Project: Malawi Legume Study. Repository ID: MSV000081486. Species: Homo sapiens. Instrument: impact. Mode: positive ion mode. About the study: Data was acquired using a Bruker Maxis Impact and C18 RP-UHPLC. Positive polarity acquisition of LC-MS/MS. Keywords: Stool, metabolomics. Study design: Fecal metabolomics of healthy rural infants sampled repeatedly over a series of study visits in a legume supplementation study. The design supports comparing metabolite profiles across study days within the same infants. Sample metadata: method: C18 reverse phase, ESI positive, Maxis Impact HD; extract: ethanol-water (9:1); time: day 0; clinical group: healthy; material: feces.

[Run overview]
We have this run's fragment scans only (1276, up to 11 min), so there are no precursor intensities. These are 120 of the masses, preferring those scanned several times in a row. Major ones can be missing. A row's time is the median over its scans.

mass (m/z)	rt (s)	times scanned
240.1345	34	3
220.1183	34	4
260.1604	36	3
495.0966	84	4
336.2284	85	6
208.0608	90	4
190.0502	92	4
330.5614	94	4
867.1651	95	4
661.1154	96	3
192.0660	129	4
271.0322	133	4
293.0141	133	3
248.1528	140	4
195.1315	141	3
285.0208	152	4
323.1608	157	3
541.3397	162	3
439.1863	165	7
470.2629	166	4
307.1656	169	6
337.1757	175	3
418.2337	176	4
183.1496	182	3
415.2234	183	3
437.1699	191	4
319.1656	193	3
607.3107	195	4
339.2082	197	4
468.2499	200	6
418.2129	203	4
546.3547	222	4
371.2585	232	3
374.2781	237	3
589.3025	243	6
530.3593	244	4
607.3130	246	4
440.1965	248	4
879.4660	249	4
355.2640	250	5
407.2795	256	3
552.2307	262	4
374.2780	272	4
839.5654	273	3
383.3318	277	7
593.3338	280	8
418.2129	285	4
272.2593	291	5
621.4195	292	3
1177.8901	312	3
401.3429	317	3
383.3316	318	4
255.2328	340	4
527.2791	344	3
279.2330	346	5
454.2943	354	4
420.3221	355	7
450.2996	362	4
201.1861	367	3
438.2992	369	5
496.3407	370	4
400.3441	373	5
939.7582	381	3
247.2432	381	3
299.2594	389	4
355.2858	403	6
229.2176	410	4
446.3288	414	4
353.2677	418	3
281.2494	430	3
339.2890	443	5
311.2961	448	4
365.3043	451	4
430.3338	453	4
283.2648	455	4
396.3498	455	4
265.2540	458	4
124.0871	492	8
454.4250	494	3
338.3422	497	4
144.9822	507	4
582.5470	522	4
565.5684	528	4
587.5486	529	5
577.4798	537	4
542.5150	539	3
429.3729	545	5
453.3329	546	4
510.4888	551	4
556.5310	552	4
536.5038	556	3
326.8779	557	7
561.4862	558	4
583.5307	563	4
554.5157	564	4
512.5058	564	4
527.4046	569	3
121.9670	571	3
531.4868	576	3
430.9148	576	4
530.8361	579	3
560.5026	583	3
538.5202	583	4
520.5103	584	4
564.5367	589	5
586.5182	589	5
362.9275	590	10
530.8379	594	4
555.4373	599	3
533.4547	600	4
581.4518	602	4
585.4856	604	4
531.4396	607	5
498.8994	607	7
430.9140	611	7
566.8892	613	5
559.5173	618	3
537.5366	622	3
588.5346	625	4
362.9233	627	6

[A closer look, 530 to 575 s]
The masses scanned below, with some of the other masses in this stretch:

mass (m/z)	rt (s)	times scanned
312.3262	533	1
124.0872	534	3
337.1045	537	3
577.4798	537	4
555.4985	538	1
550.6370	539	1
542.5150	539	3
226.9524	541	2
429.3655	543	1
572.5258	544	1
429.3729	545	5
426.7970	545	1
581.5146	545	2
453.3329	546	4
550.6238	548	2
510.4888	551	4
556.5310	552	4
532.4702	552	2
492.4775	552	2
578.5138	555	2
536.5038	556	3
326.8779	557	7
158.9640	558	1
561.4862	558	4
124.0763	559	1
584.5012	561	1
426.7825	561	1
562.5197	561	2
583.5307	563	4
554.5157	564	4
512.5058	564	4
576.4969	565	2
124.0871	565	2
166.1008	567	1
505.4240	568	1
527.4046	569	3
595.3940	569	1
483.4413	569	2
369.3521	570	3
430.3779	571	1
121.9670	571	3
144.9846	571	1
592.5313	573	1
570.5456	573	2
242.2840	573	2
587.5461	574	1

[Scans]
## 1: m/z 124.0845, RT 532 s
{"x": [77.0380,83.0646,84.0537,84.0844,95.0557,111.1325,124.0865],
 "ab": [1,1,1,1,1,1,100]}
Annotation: Ion C6H10N3+, likely [M+H]+ of C6H9N3; structure open.

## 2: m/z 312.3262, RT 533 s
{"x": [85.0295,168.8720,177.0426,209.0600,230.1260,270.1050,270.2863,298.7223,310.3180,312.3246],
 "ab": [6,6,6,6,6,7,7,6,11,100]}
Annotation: Tentative composition C20H42NO+. A better scan would help confirm this.

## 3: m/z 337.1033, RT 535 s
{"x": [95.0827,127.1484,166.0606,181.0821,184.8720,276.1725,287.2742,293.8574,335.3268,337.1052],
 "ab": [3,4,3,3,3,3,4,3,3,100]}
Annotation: Tentative composition C18H18NaO5+. A better scan would help confirm this.

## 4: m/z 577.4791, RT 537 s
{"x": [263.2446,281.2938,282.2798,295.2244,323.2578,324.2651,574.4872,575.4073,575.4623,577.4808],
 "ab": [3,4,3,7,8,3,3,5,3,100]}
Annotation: Tentative composition C34H66NaO5+. A better scan would help confirm this.

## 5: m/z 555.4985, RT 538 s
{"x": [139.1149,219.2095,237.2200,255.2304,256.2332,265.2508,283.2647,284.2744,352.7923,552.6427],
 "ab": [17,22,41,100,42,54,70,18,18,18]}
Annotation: Tentative composition C34H67O5+.
Chance of each structure for C34H66O5 [M+H]+: 16-(18-hydroxyoctadecanoyloxy)hexadecanoic acid, O=C(O)CCCCCCCCCCCCCCCOC(=O)CCCCCCCCCCCCCCCCCO: 0.09; 11-(11-hydroxyhexadecanoyloxy)octadecanoic acid, CCCCCCCC(CCCCCCCCCC(=O)O)OC(=O)CCCCCCCCCC(O)CCCCC: 0.04; none of these: 0.87
Assigned peaks: m/z 219.2095 C16H27+; m/z 237.2200 C16H29O+; m/z 255.2304 C16H31O2+; m/z 265.2508 C18H33O+; m/z 283.2647 C18H35O2+

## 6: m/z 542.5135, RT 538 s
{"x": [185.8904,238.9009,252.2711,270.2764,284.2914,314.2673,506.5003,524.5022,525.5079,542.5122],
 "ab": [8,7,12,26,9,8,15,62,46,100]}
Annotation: Ion C33H68NO4+, likely [M+H]+ of C33H67NO4; structure open.
Assigned peaks: m/z 314.2673 C18H36NO3+; m/z 524.5022 C33H66NO3+ (H2O lost); m/z 542.5122 C33H68NO4+ precursor

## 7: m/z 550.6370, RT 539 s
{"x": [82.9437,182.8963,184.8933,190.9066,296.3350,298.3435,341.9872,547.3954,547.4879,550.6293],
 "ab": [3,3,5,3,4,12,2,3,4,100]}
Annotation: No formula scored well. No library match.

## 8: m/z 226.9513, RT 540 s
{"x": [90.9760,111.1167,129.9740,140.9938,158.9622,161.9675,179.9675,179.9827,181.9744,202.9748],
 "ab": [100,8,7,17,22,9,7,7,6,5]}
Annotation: Likely salt cluster ion.

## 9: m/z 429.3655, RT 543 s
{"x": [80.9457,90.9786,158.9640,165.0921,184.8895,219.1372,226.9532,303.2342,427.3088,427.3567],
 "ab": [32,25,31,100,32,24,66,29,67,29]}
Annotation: By mass alone: 165.0921 C10H13O2+. No formula scored well. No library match.

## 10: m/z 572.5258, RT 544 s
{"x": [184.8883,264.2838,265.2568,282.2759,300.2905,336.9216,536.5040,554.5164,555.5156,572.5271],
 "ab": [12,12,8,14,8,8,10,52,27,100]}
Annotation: Likely the lipid Cer 34:0;O4 (C34H69NO5, [M+H]+).

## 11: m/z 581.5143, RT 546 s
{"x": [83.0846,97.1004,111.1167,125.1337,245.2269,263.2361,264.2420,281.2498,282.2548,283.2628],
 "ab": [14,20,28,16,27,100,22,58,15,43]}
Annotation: Tentatively 12-[(Z,12R)-12-hydroxyoctadec-9-enoyl]oxyoctadecanoic acid, CCCCCCC(O)CC=CCCCCCCCC(=O)OC(CCCCCC)CCCCCCCCCCC(=O)O or a related isomer (C36H68O5, [M+H]+).
Chance of each structure for C36H68O5 [M+H]+: 12-[(Z,12R)-12-hydroxyoctadec-9-enoyl]oxyoctadecanoic acid, CCCCCCC(O)CC=CCCCCCCCC(=O)OC(CCCCCC)CCCCCCCCCCC(=O)O: 0.24; none of these: 0.76
Assigned peaks: m/z 83.0846 C6H11+; m/z 97.1004 C7H13+; m/z 111.1167 C8H15+; m/z 125.1337 C9H17+; m/z 245.2269 C18H29+; m/z 263.2361 C18H31O+; m/z 283.2628 C18H35O2+

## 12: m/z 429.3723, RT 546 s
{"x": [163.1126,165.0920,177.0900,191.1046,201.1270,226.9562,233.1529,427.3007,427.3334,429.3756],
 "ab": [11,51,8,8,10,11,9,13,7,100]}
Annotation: Tentative composition C29H49O2+.
Assigned peaks: m/z 163.1126 C11H15O+; m/z 165.0920 C10H13O2+; m/z 177.0900 C11H13O2+; m/z 201.1270 C14H17O+; m/z 233.1529 C15H21O2+ (C14H28 lost); m/z 429.3756 C29H49O2+ precursor

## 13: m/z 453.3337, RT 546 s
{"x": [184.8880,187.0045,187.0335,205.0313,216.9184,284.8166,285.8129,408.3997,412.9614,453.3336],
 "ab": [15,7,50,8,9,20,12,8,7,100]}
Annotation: Tentative composition C30H45O3+. A better scan would help confirm this.

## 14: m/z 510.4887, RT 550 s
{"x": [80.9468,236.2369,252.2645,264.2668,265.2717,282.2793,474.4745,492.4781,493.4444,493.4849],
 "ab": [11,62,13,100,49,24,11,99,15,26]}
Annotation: Level 3: Cer 32:1;O2 | C32H63NO3 | [M+H]+.
Assigned peaks: m/z 236.2369 C16H30N+; m/z 264.2668 C18H34N+; m/z 282.2793 C18H36NO+; m/z 492.4781 C32H62NO2+ (H2O lost)

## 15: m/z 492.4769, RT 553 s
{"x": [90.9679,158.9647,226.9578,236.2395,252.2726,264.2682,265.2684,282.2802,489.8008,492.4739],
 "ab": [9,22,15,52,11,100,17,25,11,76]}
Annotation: Appears at about the same time as scan 14, and the two masses fit one molecule, C32H63NO3, as [M+H]+ there and [M+H-H2O]+ here. So this ion is probably C32H62NO2+.

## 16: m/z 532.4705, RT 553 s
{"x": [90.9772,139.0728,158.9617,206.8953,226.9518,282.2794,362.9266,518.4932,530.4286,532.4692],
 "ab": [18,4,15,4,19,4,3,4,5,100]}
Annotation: Elutes with scan 14, and together they fit one molecule, C32H63NO3, as [M+H]+ there and [M+Na]+ here. The ion is then C32H63NNaO3+.

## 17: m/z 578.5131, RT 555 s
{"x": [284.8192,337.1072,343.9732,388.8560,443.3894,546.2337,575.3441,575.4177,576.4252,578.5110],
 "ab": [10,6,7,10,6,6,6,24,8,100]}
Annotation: Tentative composition C34H69NNaO4+. This ion alone may not settle the call.

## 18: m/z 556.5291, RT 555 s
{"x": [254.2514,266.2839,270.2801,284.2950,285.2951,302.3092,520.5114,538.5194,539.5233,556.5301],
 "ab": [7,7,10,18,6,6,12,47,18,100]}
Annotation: Likely the lipid Cer 34:0;O3 (C34H69NO4, [M+H]+).
Assigned peaks: m/z 266.2839 C18H36N+; m/z 270.2801 C17H36NO+; m/z 284.2950 C18H38NO+; m/z 520.5114 C34H66NO2+ (2 H2O lost); m/z 538.5194 C34H68NO3+ (H2O lost)

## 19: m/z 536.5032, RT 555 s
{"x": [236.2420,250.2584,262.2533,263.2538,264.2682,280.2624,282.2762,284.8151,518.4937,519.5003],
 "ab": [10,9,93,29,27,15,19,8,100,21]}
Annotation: Ion C34H66NO3+, likely [M+H]+ of C34H65NO3; structure open. A better scan would help confirm this.
Assigned peaks: m/z 262.2533 C18H32N+; m/z 264.2682 C18H34N+; m/z 280.2624 C18H34NO+; m/z 518.4937 C34H64NO2+ (H2O lost)

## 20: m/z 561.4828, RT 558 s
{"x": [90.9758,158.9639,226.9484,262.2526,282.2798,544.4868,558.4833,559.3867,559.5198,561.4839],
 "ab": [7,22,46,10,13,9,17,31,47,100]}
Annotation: Tentative composition C34H66NaO4+. This ion alone may not settle the call. Much of the strong signal is not assigned to this ion.

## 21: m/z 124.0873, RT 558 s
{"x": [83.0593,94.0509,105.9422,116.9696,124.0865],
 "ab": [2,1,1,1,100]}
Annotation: Ion formula C6H10N3+; adduct and structure open. A better scan would help confirm this.

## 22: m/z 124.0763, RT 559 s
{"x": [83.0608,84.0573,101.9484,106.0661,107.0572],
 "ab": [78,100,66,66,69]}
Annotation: Ion C7H10NO+, likely [M+H]+ of C7H9NO; structure open.

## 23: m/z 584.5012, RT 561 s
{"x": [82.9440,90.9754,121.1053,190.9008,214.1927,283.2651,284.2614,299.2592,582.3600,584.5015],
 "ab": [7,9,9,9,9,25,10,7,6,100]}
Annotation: Tentative composition C36H67NNaO3+. This ion alone may not settle the call.

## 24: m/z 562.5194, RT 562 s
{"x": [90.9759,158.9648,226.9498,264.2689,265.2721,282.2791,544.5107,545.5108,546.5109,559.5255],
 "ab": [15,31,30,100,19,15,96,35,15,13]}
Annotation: Lipid: Cer 18:1;O2/18:2 (C36H67NO3, [M+H]+).
Assigned peaks: m/z 264.2689 C18H34N+; m/z 282.2791 C18H36NO+; m/z 544.5107 C36H66NO2+ (H2O lost)

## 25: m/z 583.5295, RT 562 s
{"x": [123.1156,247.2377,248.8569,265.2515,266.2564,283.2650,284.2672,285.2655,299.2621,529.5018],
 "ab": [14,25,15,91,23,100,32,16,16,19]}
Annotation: Ion formula C36H71O5+; adduct and structure open. A better scan would help confirm this.
Chance of each structure for C36H70O5 [M+H]+: 12-(12-hydroxyoctadecanoyloxy)octadecanoic acid, CCCCCCC(O)CCCCCCCCCCC(=O)OC(CCCCCC)CCCCCCCCCCC(=O)O: 0.19; 2-(2-hexadecanoyloxyethoxy)ethyl hexadecanoate, CCCCCCCCCCCCCCCC(=O)OCCOCCOC(=O)CCCCCCCCCCCCCCC: 0.09; 12-(7-hydroxyoctadecanoyloxy)octadecanoic acid, CCCCCCCCCCCC(O)CCCCCC(=O)OC(CCCCCC)CCCCCCCCCCC(=O)O: 0.07; 2-(12-hydroxyoctadecanoyloxy)octadecanoic acid, CCCCCCCCCCCCCCCCC(OC(=O)CCCCCCCCCCC(O)CCCCCC)C(=O)O: 0.05; 4-(12-hydroxyoctadecanoyloxy)octadecanoic acid, CCCCCCCCCCCCCCC(CCC(=O)O)OC(=O)CCCCCCCCCCC(O)CCCCCC: 0.03; none of these: 0.57
Assigned peaks: m/z 123.1156 C9H15+; m/z 265.2515 C18H33O+; m/z 283.2650 C18H35O2+; m/z 529.5018 C36H65O2+ (3 H2O lost)

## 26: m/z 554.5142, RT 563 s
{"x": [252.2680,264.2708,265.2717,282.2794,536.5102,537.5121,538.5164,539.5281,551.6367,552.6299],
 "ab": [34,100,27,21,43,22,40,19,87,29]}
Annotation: Ion formula C34H68NO4+; adduct and structure open.

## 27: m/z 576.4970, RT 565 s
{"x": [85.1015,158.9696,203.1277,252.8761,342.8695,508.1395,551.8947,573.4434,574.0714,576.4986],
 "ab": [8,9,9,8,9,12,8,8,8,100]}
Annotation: Ion formula C34H67NNaO4+; adduct and structure open. This ion alone may not settle the call.

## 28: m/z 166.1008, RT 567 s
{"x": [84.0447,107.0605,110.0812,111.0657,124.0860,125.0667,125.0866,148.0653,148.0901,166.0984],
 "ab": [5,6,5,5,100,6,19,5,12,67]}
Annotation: Losses from the precursor: H2O to 148.0901. No formula scored well. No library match.

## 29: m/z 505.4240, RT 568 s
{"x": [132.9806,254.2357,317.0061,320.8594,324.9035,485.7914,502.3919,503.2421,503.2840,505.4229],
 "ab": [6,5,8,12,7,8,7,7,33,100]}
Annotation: Tentative composition C30H58NaO4+. This ion alone may not settle the call.

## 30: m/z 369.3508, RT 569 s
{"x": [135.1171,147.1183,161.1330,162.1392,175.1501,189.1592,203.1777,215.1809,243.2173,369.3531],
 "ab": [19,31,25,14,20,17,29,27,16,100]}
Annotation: Ion formula C27H45+; adduct and structure open. A better scan would help confirm this.

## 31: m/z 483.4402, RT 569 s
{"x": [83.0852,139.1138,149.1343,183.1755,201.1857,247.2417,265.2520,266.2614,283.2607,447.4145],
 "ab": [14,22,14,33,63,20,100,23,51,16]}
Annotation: Tentatively 12-dodecanoyloxyoctadecanoic acid, CCCCCCCCCCCC(=O)OC(CCCCCC)CCCCCCCCCCC(=O)O or a related isomer (C30H58O4, [M+H]+).
Chance of each structure for C30H58O4 [M+H]+: FAHFA 30:0, CCCCCCCCCCCC(=O)OC(CCCCCCCCC)CCCCCCCC(=O)O: 0.10; 12-dodecanoyloxyoctadecanoic acid, CCCCCCCCCCCC(=O)OC(CCCCCC)CCCCCCCCCCC(=O)O: 0.10; 10-dodecanoyloxyoctadecanoic acid, CCCCCCCCCCCC(=O)OC(CCCCCCCC)CCCCCCCCC(=O)O: 0.04; none of these: 0.76
Assigned peaks: m/z 83.0852 C6H11+; m/z 183.1755 C12H23O+; m/z 201.1857 C12H25O2+; m/z 247.2417 C18H31+; m/z 265.2520 C18H33O+

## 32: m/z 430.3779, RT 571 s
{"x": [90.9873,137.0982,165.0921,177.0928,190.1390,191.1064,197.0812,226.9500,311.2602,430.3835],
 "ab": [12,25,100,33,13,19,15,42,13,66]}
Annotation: Tentative composition C29H49O2+. What was isolated is the M+1 isotope of that ion.

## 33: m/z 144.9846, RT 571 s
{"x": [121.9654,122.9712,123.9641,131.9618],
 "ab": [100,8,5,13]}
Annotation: Likely inorganic or metal-containing ion.

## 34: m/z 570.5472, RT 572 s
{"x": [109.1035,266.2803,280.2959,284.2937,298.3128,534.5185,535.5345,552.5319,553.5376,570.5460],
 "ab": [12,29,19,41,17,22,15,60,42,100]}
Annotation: Likely the lipid Cer 35:0;O3 (C35H71NO4, [M+H]+).

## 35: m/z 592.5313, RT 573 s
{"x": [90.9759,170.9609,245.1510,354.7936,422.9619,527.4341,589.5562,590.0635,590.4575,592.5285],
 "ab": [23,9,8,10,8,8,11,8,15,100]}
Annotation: Elutes with scan 34, and together they fit one molecule, C35H71NO4, as [M+H]+ there and [M+Na]+ here. From this scan alone: Tentative composition C37H70NO4+. A better scan would help confirm this.

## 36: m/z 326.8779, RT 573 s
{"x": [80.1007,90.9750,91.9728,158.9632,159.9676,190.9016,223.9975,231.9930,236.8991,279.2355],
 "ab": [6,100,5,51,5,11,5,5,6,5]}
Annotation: Probably not a sample metabolite as such: salt cluster ion, C2H6O6Cl2Na4K+.

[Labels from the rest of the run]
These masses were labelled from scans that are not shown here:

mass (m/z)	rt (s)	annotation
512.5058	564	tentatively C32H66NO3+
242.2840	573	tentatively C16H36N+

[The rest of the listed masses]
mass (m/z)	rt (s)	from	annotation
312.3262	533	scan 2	tentatively C20H42NO+
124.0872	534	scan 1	probably C6H9N3 [M+H]+
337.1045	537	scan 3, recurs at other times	tentatively C18H18NaO5+ (perhaps background, or a peak's tail)
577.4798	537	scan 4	tentatively C34H66NaO5+
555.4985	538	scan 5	tentatively C34H67O5+
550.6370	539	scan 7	not assigned
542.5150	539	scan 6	probably C33H67NO4 [M+H]+
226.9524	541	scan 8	probably a salt cluster ion
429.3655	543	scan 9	not assigned
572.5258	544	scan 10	likely Cer 34:0;O4, C34H69NO5 [M+H]+
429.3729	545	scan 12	tentatively C29H49O2+
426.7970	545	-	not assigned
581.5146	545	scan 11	tentatively 12-[(Z,12R)-12-hydroxyoctadec-9-enoyl]oxyoctadecanoic acid or an isomer, C36H68O5 [M+H]+
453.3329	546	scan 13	tentatively C30H45O3+
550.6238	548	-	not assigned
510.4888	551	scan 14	Cer 32:1;O2, C32H63NO3 [M+H]+
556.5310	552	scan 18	likely Cer 34:0;O3, C34H69NO4 [M+H]+
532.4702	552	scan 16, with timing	probably [M+Na]+ of the molecule that gives 510.4888 (Cer 32:1;O2)
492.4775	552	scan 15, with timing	probably [M+H-H2O]+ of the molecule that gives 510.4888 (Cer 32:1;O2)
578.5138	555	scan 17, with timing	probably [M+Na]+ of the molecule that gives 556.5310 (likely Cer 34:0;O3)
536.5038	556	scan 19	probably C34H65NO3 [M+H]+
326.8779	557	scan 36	probably a salt cluster ion
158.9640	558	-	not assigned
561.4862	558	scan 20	tentatively C34H66NaO4+ (the spectrum may be mixed)
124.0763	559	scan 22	probably C7H9NO [M+H]+
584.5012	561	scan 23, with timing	probably [M+Na]+ of the molecule that gives 562.5197 (Cer 18:1;O2/18:2)
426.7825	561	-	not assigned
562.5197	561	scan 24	Cer 18:1;O2/18:2, C36H67NO3 [M+H]+
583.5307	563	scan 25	probably C36H71O5+
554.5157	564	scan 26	probably C34H68NO4+
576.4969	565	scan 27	probably C34H67NNaO4+
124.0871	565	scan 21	probably C6H10N3+
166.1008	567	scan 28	not assigned
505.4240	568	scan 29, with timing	probably [M+Na]+ of the molecule that gives 483.4413 (tentatively 12-dodecanoyloxyoctadecanoic acid or an isomer)
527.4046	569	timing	probably [M+2Na-H]+ of the molecule that gives 483.4413 (tentatively 12-dodecanoyloxyoctadecanoic acid or an isomer)
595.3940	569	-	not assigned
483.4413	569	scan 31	tentatively 12-dodecanoyloxyoctadecanoic acid or an isomer, C30H58O4 [M+H]+
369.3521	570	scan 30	probably C27H45+
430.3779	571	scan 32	perhaps an isotope peak of C29H49O2+
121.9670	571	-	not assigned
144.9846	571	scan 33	probably an inorganic or metal-containing ion
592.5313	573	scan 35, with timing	tentatively C37H70NO4+, though it may just be [M+Na]+ of the molecule that gives 570.5456 (likely Cer 35:0;O3)
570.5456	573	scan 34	likely Cer 35:0;O3, C35H71NO4 [M+H]+
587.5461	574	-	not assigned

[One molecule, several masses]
- At 551 s, 3 masses probably come from one molecule, Cer 32:1;O2 (C32H63NO3): 510.4888 [M+H]+, 532.4702 [M+Na]+ and 492.4775 [M+H-H2O]+.
- At 552 s, 2 masses probably come from one molecule, likely Cer 34:0;O3 (C34H69NO4): 556.5310 [M+H]+ and 578.5138 [M+Na]+.
- At 561 s, 2 masses probably come from one molecule, Cer 18:1;O2/18:2 (C36H67NO3): 562.5197 [M+H]+ and 584.5012 [M+Na]+.
- At 569 s, 3 masses probably come from one molecule, tentatively 12-dodecanoyloxyoctadecanoic acid or an isomer (C30H58O4): 483.4413 [M+H]+, 505.4240 [M+Na]+ and 527.4046 [M+2Na-H]+.